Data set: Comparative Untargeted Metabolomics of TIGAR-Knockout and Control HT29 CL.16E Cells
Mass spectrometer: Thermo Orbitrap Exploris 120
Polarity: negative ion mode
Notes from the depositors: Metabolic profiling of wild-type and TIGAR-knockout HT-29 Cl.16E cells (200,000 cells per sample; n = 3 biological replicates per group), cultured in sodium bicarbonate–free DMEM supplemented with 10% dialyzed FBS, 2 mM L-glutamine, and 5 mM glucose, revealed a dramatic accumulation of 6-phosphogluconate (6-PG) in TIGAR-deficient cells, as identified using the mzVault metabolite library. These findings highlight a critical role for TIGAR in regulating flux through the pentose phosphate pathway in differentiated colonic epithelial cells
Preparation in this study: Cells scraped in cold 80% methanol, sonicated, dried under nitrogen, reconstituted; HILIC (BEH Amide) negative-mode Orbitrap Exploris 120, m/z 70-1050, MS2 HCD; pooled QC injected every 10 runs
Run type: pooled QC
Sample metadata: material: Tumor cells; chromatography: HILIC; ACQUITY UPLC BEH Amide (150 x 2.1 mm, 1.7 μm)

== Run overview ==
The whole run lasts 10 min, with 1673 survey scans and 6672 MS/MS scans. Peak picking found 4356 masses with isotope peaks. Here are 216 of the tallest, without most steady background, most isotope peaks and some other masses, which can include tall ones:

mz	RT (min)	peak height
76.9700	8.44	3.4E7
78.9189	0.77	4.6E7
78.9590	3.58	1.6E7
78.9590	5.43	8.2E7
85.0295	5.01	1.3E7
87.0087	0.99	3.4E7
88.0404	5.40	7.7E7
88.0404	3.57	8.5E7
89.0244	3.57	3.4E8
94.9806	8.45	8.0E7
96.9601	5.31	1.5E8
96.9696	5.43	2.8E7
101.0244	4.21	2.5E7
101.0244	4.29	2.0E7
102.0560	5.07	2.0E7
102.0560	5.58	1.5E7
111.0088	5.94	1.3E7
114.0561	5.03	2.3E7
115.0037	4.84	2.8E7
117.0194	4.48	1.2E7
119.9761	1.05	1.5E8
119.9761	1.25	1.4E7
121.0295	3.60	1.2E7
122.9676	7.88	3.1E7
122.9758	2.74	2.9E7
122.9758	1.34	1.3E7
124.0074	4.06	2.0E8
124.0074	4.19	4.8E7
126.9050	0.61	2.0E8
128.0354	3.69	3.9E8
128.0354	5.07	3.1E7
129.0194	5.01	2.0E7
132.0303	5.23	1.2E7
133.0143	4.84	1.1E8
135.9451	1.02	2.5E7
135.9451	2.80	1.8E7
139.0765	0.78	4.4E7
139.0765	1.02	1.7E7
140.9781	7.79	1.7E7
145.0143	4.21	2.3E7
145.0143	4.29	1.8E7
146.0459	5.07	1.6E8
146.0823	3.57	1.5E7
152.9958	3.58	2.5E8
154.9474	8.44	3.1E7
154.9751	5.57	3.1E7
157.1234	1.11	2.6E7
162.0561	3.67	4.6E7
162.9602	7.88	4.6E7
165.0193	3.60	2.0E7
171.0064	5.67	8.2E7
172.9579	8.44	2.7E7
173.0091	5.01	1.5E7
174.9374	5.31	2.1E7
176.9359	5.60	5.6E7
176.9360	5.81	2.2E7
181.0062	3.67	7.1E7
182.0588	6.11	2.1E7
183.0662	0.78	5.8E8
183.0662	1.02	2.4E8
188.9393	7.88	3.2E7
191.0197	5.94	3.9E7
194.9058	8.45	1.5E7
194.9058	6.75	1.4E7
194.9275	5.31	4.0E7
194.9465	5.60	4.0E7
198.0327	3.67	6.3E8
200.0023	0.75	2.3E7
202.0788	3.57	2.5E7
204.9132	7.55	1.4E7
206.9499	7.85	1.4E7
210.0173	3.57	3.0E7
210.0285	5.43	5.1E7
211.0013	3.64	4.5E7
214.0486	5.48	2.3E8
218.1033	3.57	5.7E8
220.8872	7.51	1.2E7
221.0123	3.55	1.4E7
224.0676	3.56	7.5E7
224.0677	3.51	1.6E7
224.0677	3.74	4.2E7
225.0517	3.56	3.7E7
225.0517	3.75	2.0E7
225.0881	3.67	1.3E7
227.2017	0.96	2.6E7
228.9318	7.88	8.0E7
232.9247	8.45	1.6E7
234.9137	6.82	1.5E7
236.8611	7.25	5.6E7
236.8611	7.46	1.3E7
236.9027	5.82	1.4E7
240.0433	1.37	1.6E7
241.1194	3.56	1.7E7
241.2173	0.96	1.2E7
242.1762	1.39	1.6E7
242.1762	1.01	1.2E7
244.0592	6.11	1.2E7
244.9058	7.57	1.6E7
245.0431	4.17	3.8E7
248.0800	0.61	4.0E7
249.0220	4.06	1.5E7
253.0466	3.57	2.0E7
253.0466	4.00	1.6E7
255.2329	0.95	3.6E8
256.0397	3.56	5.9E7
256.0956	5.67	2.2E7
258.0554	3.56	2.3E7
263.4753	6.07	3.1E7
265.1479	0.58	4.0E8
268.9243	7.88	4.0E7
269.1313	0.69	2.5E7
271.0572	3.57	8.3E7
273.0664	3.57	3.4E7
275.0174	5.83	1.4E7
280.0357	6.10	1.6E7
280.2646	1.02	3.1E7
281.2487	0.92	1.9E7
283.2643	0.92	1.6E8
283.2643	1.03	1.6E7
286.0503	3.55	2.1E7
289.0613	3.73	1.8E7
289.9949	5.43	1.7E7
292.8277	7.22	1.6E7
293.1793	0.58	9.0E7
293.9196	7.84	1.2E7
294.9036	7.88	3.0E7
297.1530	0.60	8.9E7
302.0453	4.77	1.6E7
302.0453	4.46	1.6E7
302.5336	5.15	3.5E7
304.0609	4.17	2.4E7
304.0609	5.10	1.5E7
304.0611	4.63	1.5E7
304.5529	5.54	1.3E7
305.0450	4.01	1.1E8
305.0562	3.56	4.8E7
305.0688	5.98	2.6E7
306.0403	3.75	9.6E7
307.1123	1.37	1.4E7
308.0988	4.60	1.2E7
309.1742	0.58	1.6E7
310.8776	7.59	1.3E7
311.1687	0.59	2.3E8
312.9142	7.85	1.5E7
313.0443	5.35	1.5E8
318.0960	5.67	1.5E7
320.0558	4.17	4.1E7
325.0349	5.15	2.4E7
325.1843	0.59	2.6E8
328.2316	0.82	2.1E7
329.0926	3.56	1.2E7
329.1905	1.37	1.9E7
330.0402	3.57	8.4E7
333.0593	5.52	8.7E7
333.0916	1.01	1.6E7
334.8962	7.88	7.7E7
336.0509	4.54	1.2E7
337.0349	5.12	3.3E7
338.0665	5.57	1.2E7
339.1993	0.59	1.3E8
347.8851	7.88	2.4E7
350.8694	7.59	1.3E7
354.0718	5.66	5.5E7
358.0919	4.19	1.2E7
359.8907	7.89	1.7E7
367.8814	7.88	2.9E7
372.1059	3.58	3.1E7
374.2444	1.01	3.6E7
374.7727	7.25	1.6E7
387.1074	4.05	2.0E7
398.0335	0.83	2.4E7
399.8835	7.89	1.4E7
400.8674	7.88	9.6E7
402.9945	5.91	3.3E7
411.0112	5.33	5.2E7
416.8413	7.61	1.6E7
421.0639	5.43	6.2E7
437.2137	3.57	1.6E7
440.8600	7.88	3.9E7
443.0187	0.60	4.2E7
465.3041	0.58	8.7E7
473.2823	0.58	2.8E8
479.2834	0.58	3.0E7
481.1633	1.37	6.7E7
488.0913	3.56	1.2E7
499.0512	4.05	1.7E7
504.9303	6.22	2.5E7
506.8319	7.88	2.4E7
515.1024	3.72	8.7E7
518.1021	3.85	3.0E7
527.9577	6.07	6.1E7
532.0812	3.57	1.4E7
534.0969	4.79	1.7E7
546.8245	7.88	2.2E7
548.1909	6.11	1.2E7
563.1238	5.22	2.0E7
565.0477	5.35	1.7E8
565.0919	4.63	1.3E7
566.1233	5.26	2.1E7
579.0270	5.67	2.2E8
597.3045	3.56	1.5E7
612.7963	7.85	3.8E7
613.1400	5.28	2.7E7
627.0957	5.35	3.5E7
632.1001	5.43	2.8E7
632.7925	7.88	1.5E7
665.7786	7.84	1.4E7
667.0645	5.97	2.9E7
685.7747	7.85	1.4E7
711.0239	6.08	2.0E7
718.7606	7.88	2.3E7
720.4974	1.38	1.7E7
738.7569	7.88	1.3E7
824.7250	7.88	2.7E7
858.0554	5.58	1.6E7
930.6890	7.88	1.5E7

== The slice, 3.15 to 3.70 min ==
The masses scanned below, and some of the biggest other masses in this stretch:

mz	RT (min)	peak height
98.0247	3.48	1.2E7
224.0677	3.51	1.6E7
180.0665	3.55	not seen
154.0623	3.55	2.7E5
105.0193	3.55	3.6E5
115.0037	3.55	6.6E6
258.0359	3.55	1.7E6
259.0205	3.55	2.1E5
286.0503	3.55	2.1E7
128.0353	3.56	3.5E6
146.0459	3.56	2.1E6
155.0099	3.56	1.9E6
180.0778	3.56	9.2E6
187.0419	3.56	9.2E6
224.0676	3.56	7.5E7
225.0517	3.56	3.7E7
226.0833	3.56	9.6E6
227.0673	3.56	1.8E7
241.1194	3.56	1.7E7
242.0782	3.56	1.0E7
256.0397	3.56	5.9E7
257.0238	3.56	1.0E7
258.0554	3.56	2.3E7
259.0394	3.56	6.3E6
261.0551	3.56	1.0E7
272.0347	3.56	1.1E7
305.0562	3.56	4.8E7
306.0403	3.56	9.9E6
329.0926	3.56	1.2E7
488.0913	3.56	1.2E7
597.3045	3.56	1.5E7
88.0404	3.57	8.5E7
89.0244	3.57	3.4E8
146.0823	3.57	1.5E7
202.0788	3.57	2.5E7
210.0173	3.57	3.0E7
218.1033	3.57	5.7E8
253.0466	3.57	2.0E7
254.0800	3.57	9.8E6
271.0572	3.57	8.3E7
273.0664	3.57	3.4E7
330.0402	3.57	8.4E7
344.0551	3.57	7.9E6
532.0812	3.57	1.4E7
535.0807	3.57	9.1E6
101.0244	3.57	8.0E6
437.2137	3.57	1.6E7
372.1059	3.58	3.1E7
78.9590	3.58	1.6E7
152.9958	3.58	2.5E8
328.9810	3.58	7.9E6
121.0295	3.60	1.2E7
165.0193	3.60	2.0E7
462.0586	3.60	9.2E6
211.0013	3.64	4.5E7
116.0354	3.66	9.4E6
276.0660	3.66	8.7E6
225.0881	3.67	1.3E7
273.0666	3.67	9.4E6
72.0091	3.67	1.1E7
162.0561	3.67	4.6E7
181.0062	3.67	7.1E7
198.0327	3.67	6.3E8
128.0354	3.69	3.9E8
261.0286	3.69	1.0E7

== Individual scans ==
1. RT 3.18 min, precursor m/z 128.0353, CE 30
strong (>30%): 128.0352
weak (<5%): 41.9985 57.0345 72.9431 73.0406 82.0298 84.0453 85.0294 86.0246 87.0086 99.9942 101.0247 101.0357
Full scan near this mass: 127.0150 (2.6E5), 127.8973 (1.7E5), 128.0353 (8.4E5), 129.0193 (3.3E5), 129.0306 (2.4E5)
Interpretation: Composition C5H6NO3-; not identified further. Estimated probability 0.97.
Annotated peaks: 41.9985 CNO- loss of C4H6O2; 57.0345 C3H5O- loss of C2HNO2; 82.0298 C4H4NO- loss of CH2O2; 84.0453 C4H6NO- loss of CO2; 85.0294 C4H5O2- loss of HNCO; 86.0246 C3H4NO2- loss of C2H2O; 87.0086 C3H3O3- loss of C2H3N; 101.0247 C4H5O3- loss of HCN; 128.0352 C5H6NO3- precursor

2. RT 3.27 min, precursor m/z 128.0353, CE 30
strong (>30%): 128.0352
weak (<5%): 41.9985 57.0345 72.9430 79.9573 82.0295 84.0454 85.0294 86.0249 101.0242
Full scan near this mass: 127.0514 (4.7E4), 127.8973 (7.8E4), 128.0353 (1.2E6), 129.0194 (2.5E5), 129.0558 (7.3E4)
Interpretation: Composition C5H6NO3-; not identified further. Estimated probability 1.00.
Annotated peaks: 41.9985 CNO- loss of C4H6O2; 57.0345 C3H5O- loss of C2HNO2; 82.0295 C4H4NO- loss of CH2O2; 84.0454 C4H6NO- loss of CO2; 85.0294 C4H5O2- loss of HNCO; 86.0249 C3H4NO2- loss of C2H2O; 101.0242 C4H5O3- loss of HCN; 128.0352 C5H6NO3- precursor

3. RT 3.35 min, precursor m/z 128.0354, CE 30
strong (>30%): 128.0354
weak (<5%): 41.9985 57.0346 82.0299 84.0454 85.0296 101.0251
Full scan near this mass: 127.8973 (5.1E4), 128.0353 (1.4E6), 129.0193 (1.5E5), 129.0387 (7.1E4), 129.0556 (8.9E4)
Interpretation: Composition C5H6NO3-; not identified further. Estimated probability 1.00.
Annotated peaks: 41.9985 CNO- loss of C4H6O2; 57.0346 C3H5O- loss of C2HNO2; 82.0299 C4H4NO- loss of CH2O2; 84.0454 C4H6NO- loss of CO2; 85.0296 C4H5O2- loss of HNCO; 101.0251 C4H5O3- loss of HCN; 128.0354 C5H6NO3- precursor

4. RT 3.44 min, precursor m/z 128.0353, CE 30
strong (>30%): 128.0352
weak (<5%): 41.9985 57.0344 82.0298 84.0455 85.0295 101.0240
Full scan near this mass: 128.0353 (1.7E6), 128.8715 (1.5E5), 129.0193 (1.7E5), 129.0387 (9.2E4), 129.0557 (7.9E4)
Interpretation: Composition C5H6NO3-; not identified further. May be an in-source fragment. Estimated probability 1.00.
Annotated peaks: 41.9985 CNO- loss of C4H6O2; 57.0344 C3H5O- loss of C2HNO2; 82.0298 C4H4NO- loss of CH2O2; 84.0455 C4H6NO- loss of CO2; 85.0295 C4H5O2- loss of HNCO; 101.0240 C4H5O3- loss of HCN; 128.0352 C5H6NO3- precursor

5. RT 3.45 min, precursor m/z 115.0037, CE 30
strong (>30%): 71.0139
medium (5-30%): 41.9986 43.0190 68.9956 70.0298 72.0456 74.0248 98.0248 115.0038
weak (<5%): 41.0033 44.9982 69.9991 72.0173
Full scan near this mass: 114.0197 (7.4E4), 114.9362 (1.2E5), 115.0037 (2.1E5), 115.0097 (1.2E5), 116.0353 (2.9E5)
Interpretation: Composition C4H3O4-; not identified further. Estimated probability 1.00.
Annotated peaks: 43.0190 C2H3O- loss of C2O3; 71.0139 C3H3O2- loss of CO2; 115.0038 C4H3O4- precursor

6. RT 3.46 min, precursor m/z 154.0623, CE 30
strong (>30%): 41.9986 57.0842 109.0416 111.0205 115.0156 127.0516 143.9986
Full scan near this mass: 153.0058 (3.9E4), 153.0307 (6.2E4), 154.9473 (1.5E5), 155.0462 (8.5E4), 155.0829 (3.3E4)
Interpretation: Composition C6H8N3O2-; not identified further. Estimated probability 0.96.
Annotated peaks: 41.9986 CNO-; 109.0416 C5H5N2O- loss of CH3NO; 111.0205 C4H3N2O2- loss of C2H5N; 127.0516 C5H7N2O2- loss of HCN

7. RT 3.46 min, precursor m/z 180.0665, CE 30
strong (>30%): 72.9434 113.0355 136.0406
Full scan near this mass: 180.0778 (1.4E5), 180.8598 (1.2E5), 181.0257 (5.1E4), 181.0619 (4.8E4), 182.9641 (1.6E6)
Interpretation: Ion formula probably C9H10NO3-.

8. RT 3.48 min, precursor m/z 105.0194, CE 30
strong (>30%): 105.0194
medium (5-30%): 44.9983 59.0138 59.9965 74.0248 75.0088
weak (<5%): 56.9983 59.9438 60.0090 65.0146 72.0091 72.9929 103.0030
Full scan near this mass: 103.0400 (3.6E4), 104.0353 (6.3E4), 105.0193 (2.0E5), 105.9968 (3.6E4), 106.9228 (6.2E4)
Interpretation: Composition C3H5O4-; not identified further. Estimated probability 1.00. Class: Organooxygen compounds.
Annotated peaks: 44.9983 CHO2- loss of C2H4O2; 59.0138 C2H3O2- loss of CH2O2; 72.9929 C2HO3- loss of CH4O; 75.0088 C2H3O3- loss of CH2O; 105.0194 C3H5O4- precursor

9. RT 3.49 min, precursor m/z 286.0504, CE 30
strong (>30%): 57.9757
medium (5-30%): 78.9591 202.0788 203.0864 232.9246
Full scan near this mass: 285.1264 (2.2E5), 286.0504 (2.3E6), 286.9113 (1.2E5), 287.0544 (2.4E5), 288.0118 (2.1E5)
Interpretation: Formula candidates: C10H12N3O5S-, score 0.81. If right, neutral C10H13N3O5S, [M-H]-. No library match.

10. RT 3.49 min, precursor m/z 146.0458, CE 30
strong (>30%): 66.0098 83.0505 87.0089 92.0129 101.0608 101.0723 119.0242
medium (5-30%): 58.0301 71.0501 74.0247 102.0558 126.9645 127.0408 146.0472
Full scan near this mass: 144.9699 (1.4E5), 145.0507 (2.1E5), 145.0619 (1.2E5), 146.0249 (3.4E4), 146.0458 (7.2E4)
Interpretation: Composition C5H8NO4-; not identified further.

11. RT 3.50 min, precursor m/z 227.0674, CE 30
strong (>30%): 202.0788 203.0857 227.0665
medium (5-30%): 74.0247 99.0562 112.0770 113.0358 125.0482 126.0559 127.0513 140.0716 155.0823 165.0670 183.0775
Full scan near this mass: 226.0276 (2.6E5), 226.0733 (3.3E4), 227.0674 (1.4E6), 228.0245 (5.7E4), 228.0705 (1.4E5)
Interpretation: Composition C9H11N2O5-; not identified further.

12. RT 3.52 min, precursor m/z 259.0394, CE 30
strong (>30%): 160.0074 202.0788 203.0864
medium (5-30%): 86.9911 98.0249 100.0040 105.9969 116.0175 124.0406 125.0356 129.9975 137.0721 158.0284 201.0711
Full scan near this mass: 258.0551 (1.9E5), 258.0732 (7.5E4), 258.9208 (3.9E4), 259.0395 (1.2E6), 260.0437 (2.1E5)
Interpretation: By mass alone: 137.0721 C7H9N2O-, 125.0356 C5H5N2O2-, 124.0406 C6H6NO2-, 100.0040 C3H2NO3-, 98.0249 C4H4NO2-. Formula: undetermined. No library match.

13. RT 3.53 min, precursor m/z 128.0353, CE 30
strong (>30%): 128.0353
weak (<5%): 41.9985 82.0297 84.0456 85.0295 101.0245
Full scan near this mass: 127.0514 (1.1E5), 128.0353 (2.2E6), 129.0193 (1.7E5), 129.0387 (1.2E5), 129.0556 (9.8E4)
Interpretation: Composition C5H6NO3-; not identified further. May be an in-source fragment. Estimated probability 1.00.
Annotated peaks: 41.9985 CNO- loss of C4H6O2; 82.0297 C4H4NO- loss of CH2O2; 84.0456 C4H6NO- loss of CO2; 85.0295 C4H5O2- loss of HNCO; 101.0245 C4H5O3- loss of HCN; 128.0353 C5H6NO3- precursor

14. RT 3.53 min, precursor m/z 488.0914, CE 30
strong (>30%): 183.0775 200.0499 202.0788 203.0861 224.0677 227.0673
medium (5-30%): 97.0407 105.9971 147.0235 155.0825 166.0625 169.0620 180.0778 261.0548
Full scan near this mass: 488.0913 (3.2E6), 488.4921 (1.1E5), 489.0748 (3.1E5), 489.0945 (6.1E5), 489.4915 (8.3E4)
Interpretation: By mass alone: 169.0620 C7H9N2O3-, 155.0825 C7H11N2O2-, 97.0407 C4H5N2O-. Formula: undetermined. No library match.

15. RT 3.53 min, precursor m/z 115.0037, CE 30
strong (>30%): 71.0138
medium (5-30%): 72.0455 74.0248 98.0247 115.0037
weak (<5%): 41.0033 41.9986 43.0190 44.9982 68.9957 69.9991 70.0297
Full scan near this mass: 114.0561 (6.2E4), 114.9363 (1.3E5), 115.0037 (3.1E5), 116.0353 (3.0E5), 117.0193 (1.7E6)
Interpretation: Composition C4H3O4-; not identified further. A better scan would help confirm this. Estimated probability 0.98.
Annotated peaks: 43.0190 C2H3O- loss of C2O3; 71.0138 C3H3O2- loss of CO2; 115.0037 C4H3O4- precursor

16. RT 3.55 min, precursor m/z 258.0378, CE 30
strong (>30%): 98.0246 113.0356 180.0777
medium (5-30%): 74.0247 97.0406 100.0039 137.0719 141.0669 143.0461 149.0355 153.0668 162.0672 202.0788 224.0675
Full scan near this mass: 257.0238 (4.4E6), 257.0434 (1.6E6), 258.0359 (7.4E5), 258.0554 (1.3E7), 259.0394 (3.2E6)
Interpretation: By mass alone: 143.0461 C5H7N2O3-, 141.0669 C6H9N2O2-, 113.0356 C4H5N2O2-, 100.0039 C3H2NO3-, 98.0246 C4H4NO2-, 97.0406 C4H5N2O-, 74.0247 C2H4NO2-. Formula: undetermined. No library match. The spectrum may be mixed.

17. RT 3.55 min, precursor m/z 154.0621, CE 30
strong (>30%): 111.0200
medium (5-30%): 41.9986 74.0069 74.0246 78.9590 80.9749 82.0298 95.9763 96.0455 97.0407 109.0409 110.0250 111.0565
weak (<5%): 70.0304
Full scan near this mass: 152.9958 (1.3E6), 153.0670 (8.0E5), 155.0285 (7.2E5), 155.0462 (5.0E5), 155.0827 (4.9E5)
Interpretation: Composition C6H8N3O2-; not identified further. Estimated probability 0.99.
Annotated peaks: 41.9986 CNO-; 70.0304 C3H4NO- loss of C3H4N2O; 74.0246 C2H4NO2- loss of C4H4N2; 82.0298 C4H4NO- loss of C2H4N2O; 96.0455 C5H6NO- loss of CH2N2O; 97.0407 C4H5N2O- loss of C2H3NO; 109.0409 C5H5N2O- loss of CH3NO; 110.0250 C5H4NO2- loss of CH4N2; 111.0200 C4H3N2O2- loss of C2H5N; 111.0565 C5H7N2O- loss of HNCO

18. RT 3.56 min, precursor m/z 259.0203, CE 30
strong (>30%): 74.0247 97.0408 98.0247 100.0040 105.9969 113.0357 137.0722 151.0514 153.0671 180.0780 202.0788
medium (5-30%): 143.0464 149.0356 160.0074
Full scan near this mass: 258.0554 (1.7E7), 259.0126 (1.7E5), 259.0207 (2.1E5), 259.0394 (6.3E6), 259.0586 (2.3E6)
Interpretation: By mass alone: 113.0357 C4H5N2O2-, 100.0040 C3H2NO3-, 98.0247 C4H4NO2-, 97.0408 C4H5N2O-, 74.0247 C2H4NO2-. Formula: undetermined. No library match. The spectrum may be mixed.

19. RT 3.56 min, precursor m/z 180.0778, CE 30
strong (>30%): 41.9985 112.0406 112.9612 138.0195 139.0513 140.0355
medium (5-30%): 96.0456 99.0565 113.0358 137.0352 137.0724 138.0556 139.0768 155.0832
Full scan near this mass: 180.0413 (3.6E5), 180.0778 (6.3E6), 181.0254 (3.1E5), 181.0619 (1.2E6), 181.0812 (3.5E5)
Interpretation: C8H10N3O2-; most likely C8H11N3O2 as [M-H]-. No structure assigned. Estimated probability 0.91. Class: Carboxylic acids and derivatives. A better scan would help confirm this.
Chance of each structure for C8H11N3O2 [M-H]-: caricotamide, NC(=O)CN1C=CCC(C(N)=O)=C1, p=18%; N-[(2S)-1-amino-1-oxopropan-2-yl]-1H-pyrrole-2-carboxamide, CC(NC(=O)c1ccc[nH]1)C(N)=O, p=8%; CN(CC(N)=O)C(=O)C1(C#N)CC1, p=8%; C#CCN1CC(C(N)=O)N(C)C1=O (in silico), p=3%; none of these, p=63%
Annotated peaks: 41.9985 CNO-; 96.0456 C5H6NO- loss of C3H4N2O; 99.0565 C4H7N2O- loss of C4H3NO; 112.0406 C5H6NO2- loss of C3H4N2; 113.0358 C4H5N2O2- loss of C4H5N; 137.0352 C6H5N2O2- loss of C2H5N; 137.0724 C7H9N2O- loss of HNCO; 138.0556 C7H8NO2- loss of CH2N2; 139.0513 C6H7N2O2- loss of C2H3N

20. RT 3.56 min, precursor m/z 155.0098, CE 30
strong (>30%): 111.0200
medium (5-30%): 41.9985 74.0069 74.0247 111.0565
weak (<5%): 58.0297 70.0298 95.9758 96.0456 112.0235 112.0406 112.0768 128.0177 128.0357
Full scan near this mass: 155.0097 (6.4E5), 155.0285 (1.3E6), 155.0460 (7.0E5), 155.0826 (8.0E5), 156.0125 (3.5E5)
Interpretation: Neutral losses: CO2 to 111.0200. By mass alone: 111.0200 C4H3N2O2-. Formula: undetermined. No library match. The spectrum may be mixed.

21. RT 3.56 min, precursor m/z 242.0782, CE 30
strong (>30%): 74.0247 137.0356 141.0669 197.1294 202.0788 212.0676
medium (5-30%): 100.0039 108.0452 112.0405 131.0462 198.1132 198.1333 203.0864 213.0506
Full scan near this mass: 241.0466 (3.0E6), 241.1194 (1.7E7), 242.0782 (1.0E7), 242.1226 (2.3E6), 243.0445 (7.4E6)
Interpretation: Composition C9H12N3O5-; not identified further. This ion alone may not settle the call. Estimated probability 0.97.
Annotated peaks: 74.0247 C2H4NO2-; 100.0039 C3H2NO3-; 108.0452 C6H6NO-; 112.0405 C5H6NO2-; 131.0462 C4H7N2O3-; 137.0356 C6H5N2O2-; 141.0669 C6H9N2O2-; 212.0676 C8H10N3O4- loss of CH2O

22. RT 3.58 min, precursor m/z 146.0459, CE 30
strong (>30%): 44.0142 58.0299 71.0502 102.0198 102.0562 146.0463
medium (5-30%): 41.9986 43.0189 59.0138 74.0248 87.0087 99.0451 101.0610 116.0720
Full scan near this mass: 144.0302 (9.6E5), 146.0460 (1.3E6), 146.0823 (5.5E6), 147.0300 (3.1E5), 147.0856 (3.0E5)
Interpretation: Composition C5H8NO4-; not identified further. Estimated probability 0.99.
Annotated peaks: 41.9986 CNO-; 43.0189 C2H3O-; 44.0142 CH2NO-; 58.0299 C2H4NO- loss of C3H4O3; 59.0138 C2H3O2- loss of C3H5NO2; 71.0502 C4H7O- loss of CHNO3; 74.0248 C2H4NO2- loss of C3H4O2; 87.0087 C3H3O3- loss of C2H5NO; 102.0198 C3H4NO3- loss of C2H4O; 102.0562 C4H8NO2- loss of CO2; 146.0463 C5H8NO4- precursor

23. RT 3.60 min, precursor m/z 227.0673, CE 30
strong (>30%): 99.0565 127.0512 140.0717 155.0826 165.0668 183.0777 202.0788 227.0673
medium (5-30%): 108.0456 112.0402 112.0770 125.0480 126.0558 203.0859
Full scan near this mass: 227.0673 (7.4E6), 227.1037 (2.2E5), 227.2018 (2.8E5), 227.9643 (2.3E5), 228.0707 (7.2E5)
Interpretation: Composition C9H11N2O5-; not identified further. Estimated probability 0.99. Class: Carboxylic acids and derivatives.
Annotated peaks: 99.0565 C4H7N2O-; 108.0456 C6H6NO-; 112.0402 C5H6NO2-; 112.0770 C6H10NO-; 125.0480 C6H7NO2-•; 126.0558 C6H8NO2-; 127.0512 C5H7N2O2-; 140.0717 C7H10NO2- loss of C2HNO3; 155.0826 C7H11N2O2- loss of C2O3; 165.0668 C8H9N2O2- loss of CH2O3; 183.0777 C8H11N2O3- loss of CO2; 227.0673 C9H11N2O5- precursor

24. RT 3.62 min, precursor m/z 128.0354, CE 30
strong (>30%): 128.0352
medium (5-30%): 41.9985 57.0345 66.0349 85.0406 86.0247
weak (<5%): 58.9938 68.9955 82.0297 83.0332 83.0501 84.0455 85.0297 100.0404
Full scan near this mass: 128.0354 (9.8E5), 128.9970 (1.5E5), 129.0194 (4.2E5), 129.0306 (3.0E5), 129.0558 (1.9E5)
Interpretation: Composition C5H6NO3-; not identified further. Estimated probability 1.00.
Annotated peaks: 41.9985 CNO- loss of C4H6O2; 57.0345 C3H5O- loss of C2HNO2; 66.0349 C4H4N- loss of CH2O3; 82.0297 C4H4NO- loss of CH2O2; 84.0455 C4H6NO- loss of CO2; 85.0297 C4H5O2- loss of HNCO; 86.0247 C3H4NO2- loss of C2H2O; 100.0404 C4H6NO2- loss of CO; 128.0352 C5H6NO3- precursor

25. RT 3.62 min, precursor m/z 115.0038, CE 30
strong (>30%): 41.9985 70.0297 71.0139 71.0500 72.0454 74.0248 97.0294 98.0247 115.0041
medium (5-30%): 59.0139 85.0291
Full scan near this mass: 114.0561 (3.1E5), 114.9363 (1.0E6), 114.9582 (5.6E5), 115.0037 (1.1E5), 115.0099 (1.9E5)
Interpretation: Composition C4H3O4-; not identified further. The spectrum may be mixed.

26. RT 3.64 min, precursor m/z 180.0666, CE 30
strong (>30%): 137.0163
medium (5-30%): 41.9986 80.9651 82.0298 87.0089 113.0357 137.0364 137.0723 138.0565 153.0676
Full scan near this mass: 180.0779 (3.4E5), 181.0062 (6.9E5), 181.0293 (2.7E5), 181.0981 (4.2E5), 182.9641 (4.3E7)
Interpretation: Ion formula probably C9H10NO3-. This ion alone may not settle the call. Much of the strong signal is not assigned to this ion.

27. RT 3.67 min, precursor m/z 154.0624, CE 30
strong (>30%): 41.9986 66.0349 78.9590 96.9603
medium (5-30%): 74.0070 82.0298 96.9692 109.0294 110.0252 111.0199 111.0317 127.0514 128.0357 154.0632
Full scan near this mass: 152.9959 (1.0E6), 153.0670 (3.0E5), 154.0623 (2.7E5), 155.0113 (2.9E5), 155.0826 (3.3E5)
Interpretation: Composition C6H8N3O2-; not identified further.

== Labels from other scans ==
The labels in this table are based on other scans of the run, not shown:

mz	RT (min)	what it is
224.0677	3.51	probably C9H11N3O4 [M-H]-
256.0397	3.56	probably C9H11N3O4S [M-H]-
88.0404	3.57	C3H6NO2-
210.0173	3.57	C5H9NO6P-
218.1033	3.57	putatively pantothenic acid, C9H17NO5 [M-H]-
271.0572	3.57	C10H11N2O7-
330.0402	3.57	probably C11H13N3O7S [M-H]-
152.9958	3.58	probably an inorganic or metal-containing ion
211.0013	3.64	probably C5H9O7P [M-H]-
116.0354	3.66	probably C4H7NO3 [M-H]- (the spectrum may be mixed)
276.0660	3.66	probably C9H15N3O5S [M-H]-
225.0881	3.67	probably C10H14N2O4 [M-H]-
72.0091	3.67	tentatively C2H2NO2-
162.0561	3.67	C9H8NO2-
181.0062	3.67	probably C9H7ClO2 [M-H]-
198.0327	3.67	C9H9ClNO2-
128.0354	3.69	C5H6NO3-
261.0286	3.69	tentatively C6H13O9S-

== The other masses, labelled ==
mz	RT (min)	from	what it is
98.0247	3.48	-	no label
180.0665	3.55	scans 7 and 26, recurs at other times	tentatively C9H10NO3- (not in the survey scan, so doubtful) (perhaps background, or a peak's tail)
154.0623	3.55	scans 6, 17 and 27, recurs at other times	C6H8N3O2- (perhaps background, or a peak's tail)
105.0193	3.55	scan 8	C3H5O4-
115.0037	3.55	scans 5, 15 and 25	C4H3O4-
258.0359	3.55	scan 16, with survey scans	probably an isotope peak of 256.0397
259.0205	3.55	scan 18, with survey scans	probably an isotope peak of 257.0238
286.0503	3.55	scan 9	no label
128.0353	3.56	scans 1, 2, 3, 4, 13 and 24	C5H6NO3-
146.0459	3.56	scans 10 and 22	probably C5H8NO4-
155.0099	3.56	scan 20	no label
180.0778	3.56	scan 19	probably C8H11N3O2 [M-H]-
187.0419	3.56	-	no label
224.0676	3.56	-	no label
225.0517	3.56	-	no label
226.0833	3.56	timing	probably [M+HCOO]- of the molecule that gives 180.0778 (C8H11N3O2)
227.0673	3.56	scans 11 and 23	probably C9H11N2O5-
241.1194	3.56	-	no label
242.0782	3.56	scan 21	probably C9H12N3O5-
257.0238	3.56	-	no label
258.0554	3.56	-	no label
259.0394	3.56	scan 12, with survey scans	probably an isotope peak of 256.0397
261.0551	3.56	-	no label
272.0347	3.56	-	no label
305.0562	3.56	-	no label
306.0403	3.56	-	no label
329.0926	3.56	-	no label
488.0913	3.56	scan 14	no label
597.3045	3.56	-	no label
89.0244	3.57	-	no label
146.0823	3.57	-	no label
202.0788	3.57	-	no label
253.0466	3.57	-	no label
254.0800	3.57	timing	probably [M+Cl]- of the molecule that gives 218.1033 (putatively pantothenic acid)
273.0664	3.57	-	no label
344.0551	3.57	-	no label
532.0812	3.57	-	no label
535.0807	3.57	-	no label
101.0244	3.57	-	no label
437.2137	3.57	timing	probably [2M-H]- of the molecule that gives 218.1033 (putatively pantothenic acid)
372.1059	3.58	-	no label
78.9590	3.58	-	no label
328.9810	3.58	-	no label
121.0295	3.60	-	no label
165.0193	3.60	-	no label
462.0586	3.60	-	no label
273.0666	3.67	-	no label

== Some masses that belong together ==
- At 3.56 min, 2 masses probably come from one molecule, C8H11N3O2: 180.0778 [M-H]- and 226.0833 [M+HCOO]-.
- At 3.57 min, 3 masses probably come from one molecule, putatively pantothenic acid (C9H17NO5): 218.1033 [M-H]-, 254.0800 [M+Cl]- and 437.2137 [2M-H]-.